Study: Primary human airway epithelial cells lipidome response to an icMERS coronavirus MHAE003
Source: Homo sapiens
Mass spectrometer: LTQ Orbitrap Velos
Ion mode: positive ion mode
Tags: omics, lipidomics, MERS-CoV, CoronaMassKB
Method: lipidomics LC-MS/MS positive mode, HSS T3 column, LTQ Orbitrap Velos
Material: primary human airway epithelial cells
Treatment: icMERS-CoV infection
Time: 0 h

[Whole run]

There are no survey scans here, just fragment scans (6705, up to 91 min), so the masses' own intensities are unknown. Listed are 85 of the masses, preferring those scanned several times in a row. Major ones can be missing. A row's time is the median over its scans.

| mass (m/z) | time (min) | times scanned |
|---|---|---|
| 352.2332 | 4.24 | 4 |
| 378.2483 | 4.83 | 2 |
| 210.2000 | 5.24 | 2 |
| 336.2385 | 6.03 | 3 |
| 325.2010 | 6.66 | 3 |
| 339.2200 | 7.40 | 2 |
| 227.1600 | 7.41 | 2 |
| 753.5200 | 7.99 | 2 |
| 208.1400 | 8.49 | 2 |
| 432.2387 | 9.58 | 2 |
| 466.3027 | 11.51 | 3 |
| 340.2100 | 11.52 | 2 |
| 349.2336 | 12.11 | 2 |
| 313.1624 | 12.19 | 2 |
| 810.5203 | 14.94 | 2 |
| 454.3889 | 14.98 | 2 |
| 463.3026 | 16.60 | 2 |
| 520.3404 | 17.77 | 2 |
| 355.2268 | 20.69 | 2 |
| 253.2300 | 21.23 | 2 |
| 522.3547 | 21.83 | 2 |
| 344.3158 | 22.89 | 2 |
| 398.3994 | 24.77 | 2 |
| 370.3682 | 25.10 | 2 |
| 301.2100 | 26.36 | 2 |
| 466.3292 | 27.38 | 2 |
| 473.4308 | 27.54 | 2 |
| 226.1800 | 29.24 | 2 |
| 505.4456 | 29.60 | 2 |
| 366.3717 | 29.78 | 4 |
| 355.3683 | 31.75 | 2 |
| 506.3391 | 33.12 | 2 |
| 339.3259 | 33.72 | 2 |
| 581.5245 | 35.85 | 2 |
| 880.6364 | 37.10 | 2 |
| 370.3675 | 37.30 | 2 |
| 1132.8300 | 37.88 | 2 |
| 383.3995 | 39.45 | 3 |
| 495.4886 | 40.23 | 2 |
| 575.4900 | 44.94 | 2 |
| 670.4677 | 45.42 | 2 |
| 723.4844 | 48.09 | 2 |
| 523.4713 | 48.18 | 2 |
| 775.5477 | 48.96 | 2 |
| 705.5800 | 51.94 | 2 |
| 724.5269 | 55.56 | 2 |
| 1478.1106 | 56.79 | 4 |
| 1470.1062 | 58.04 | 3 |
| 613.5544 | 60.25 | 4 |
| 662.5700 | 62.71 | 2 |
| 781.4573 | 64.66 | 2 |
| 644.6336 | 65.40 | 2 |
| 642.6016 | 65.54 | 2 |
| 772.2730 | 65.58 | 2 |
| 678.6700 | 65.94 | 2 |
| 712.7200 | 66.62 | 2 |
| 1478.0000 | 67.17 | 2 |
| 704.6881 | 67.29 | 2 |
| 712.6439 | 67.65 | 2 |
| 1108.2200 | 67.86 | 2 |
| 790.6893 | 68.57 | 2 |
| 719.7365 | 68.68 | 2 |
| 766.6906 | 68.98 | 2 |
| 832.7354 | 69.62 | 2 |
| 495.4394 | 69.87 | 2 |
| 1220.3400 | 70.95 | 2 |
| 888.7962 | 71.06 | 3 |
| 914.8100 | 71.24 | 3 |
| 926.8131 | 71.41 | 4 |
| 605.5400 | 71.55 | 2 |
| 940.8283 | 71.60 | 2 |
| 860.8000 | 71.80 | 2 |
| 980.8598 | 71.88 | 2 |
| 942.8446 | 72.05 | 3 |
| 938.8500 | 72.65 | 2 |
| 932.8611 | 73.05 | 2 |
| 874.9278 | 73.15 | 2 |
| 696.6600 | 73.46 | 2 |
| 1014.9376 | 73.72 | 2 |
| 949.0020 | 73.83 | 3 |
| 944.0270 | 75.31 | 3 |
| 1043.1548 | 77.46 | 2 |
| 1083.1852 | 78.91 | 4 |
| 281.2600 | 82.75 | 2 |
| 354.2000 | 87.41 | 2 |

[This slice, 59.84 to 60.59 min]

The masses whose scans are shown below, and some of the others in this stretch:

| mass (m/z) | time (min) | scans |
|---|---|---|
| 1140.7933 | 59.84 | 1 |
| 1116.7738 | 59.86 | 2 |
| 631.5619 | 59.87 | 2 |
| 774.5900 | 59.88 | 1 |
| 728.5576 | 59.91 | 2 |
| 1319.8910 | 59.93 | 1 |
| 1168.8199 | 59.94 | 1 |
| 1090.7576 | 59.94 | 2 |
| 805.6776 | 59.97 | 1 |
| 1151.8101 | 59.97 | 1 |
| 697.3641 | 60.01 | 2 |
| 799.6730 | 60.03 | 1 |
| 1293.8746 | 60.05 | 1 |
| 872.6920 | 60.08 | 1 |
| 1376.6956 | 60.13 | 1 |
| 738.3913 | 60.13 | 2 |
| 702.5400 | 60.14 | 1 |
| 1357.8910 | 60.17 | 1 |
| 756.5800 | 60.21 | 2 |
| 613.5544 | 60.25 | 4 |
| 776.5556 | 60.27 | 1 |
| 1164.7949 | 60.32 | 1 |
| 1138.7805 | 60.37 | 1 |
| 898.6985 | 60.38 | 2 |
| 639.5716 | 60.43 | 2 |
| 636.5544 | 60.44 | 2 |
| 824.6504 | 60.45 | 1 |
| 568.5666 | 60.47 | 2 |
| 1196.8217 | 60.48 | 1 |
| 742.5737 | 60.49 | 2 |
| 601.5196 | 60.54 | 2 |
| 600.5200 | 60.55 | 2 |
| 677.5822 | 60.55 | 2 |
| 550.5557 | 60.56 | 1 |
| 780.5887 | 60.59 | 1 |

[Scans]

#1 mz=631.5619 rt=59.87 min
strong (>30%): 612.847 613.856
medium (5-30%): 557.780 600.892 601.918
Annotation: Reads as inorganic or metal-containing ion. A better scan would help confirm this.

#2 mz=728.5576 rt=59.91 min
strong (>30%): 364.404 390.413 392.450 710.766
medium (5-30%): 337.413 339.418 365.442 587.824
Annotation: Tentative composition C41H79NO7P+. Some main peaks are unassigned, so the spectrum may be mixed.

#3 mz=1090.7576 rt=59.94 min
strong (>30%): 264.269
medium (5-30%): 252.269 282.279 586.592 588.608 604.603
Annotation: [M+H-H2O]+ of C58H109NO18; a weak lead is CCCCCCCCCCCCCC=CC(O)C(COC1OC(COC2OC(CO)C(OC3OC(CO)C(O)C(O)C3O)C(O)C2O)C(O)C(O)C1O)NC(=O)CCCCCCCCCCCCCCCCCCCCC or something close to it.
Assigned peaks: 252.269 C17H34N+; 264.269 C18H34N+; 282.279 C18H36NO+; 604.603 C40H78NO2+
Chance of each structure for C58H109NO18 [M+H-H2O]+: CCCCCCCCCCCCCC=CC(O)C(COC1OC(CO)C(OC2OC(CO)C(OC3OC(CO)C(O)C(O)C3O)C(O)C2O)C(O)C1O)NC(=O)CCCCCCCCCCCCCCCCCCCCC, p=0.05; CCCCCCCCCCCCCC=CC(O)C(COC1OC(COC2OC(CO)C(OC3OC(CO)C(O)C(O)C3O)C(O)C2O)C(O)C(O)C1O)NC(=O)CCCCCCCCCCCCCCCCCCCCC, p=0.05; other, p=0.90

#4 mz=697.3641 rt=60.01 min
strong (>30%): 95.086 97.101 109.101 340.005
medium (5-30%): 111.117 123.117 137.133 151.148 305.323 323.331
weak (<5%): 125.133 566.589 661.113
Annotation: Small ions: 151.148 C11H19+, 137.133 C10H17+, 123.117 C9H15+, 111.117 C8H15+, 109.101 C8H13+, 97.101 C7H13+, 95.086 C7H11+. No confident formula. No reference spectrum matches.

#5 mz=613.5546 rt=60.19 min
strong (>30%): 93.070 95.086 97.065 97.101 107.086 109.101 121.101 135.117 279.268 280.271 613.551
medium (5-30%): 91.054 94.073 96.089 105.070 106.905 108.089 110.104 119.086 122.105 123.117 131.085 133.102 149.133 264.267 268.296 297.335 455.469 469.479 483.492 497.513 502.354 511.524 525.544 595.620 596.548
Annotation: Small ions: 149.133 C11H17+, 135.117 C10H15+, 133.102 C10H13+, 123.117 C9H15+, 121.101 C9H13+, 119.086 C9H11+, 109.101 C8H13+, 107.086 C8H11+, 105.070 C8H9+, 97.101 C7H13+, 95.086 C7H11+, 93.070 C7H9+, 91.054 C7H7+. Commonly read as 91.054 (benzyl or tropylium), though other structures fit. No confident formula. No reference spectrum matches.

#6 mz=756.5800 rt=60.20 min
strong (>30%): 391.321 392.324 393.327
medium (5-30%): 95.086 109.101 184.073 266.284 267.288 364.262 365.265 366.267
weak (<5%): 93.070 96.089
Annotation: Small ions: 109.101 C8H13+, 95.086 C7H11+. No confident formula. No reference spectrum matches.

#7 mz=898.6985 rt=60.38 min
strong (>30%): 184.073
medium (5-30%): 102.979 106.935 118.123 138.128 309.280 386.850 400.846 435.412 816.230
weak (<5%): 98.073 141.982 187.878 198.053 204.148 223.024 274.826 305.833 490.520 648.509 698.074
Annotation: Small ions: 138.128 C9H16N+, 118.123 C6H16NO+. No confident formula. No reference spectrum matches.

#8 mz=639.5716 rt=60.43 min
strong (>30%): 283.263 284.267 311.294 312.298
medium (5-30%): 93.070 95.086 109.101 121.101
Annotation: Reads as inorganic or metal-containing ion. A better scan would help confirm this.

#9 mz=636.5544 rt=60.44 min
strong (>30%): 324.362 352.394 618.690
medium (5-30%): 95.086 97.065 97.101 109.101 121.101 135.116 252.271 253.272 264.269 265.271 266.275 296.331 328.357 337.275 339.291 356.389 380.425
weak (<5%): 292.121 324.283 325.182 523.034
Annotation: Tentative composition C37H75NNaO5+. Another ion of the same compound would help confirm this.
Assigned peaks: 95.086 C7H11+; 97.065 C6H9O+; 97.101 C7H13+; 109.101 C8H13+; 121.101 C9H13+; 135.116 C10H15+; 252.271 C17H34N+; 264.269 C18H34N+; 296.331 C20H42N+; 324.362 C22H46N+; 328.357 C21H46NO+; 337.275 C21H37O3+; 339.291 C21H39O3+; 352.394 C24H50N+; 356.389 C23H50NO+; 380.425 C26H54N+

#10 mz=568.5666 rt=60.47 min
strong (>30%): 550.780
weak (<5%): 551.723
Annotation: Tentative composition C36H74NO3+. Some main peaks are unassigned, so the spectrum may be mixed.

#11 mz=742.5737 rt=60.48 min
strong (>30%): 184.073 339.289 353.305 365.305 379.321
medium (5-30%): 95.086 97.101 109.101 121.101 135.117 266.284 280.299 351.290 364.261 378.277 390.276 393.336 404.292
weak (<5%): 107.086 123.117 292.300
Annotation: Ion formula C42H81NO7P+; adduct and structure open. Likely class: Glycerophospholipids.
Assigned peaks: 95.086 C7H11+; 97.101 C7H13+; 107.086 C8H11+; 109.101 C8H13+; 121.101 C9H13+; 123.117 C9H15+; 135.117 C10H15+; 184.073 C5H15NO4P+; 266.284 C18H36N+; 280.299 C19H38N+; 292.300 C20H38N+; 339.289 C21H39O3+; 351.290 C22H39O3+; 353.305 C22H41O3+; 365.305 C23H41O3+; 379.321 C24H43O3+; 393.336 C25H45O3+

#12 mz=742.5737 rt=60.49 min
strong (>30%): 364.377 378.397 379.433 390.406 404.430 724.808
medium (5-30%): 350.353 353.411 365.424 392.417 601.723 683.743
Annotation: Ion formula C42H81NO7P+; adduct and structure open. A better scan would help confirm this. Some main peaks are unassigned, so the spectrum may be mixed.

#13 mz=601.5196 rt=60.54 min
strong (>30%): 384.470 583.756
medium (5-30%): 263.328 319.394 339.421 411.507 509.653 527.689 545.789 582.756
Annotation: Tentative composition C39H69O4+. A better scan would help confirm this.

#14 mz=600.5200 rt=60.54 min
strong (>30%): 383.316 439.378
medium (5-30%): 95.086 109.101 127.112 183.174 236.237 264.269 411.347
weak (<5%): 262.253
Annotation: Level 3: TG 32:0 | C35H66O6 | [M+NH4]+.
Assigned peaks: 95.086 C7H11+; 109.101 C8H13+; 127.112 C8H15O+; 183.174 C12H23O+; 236.237 C16H30N+; 262.253 C18H32N+; 264.269 C18H34N+; 383.316 C23H43O4+; 411.347 C25H47O4+; 439.378 C27H51O4+

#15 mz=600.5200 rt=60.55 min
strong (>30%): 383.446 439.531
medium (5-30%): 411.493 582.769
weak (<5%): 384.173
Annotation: Ion formula C35H70NO6+; adduct and structure open. A better scan would help confirm this.

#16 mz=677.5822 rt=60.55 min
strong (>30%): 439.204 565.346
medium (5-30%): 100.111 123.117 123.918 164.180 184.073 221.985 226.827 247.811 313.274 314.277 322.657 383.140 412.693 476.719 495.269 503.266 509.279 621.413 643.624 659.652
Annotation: Small ions: 123.117 C9H15+, 100.111 C6H14N+. No confident formula. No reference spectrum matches.

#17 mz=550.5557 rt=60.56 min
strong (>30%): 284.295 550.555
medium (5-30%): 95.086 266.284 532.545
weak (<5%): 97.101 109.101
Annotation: Ion formula C36H72NO2+; adduct and structure open.
Assigned peaks: 95.086 C7H11+; 97.101 C7H13+; 109.101 C8H13+; 266.284 C18H36N+; 284.295 C18H38NO+; 532.545 C36H70NO+; 550.555 C36H72NO2+ (precursor)

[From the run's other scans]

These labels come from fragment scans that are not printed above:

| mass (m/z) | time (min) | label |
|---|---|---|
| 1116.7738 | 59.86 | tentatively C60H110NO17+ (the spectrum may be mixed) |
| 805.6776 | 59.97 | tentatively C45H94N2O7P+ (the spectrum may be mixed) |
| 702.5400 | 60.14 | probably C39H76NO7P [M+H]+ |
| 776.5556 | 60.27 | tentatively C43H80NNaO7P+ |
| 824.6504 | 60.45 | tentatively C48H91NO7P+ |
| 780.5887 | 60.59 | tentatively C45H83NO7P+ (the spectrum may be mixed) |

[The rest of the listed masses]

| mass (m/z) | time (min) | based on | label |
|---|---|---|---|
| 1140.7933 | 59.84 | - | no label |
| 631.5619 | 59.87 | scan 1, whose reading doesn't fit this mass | no label |
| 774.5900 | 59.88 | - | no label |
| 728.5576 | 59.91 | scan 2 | tentatively C41H79NO7P+ (the spectrum may be mixed) |
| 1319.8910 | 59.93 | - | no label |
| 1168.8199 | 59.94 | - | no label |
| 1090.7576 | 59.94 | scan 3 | tentatively CCCCCCCCCCCCCC=CC(O)C(COC1OC(COC2OC(CO)C(OC3OC(CO)C(O)C(O)C3O)C(O)C2O)C(O)C(O)C1O)NC(=O)CCCCCCCCCCCCCCCCCCCCC or an isomer, C58H109NO18 [M+H-H2O]+ |
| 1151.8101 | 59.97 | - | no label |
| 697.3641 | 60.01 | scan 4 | no label |
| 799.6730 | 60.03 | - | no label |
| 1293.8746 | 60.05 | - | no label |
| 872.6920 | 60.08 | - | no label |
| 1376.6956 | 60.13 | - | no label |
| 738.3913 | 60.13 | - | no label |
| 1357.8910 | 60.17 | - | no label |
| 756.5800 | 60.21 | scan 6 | no label |
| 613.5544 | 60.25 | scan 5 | no label |
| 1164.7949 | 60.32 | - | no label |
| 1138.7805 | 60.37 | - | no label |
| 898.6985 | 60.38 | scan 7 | no label |
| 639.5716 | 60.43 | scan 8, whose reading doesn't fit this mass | no label |
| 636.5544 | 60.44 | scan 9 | tentatively C37H75NNaO5+ |
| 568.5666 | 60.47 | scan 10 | tentatively C36H74NO3+ (the spectrum may be mixed) |
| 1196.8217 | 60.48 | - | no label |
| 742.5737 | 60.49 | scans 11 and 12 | C42H81NO7P+ |
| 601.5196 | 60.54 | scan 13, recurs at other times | tentatively C39H69O4+ (perhaps background, or a peak's tail) |
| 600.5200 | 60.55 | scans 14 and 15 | TG 32:0, C35H66O6 [M+NH4]+ |
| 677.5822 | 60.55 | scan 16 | no label |
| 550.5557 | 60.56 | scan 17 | C36H72NO2+ |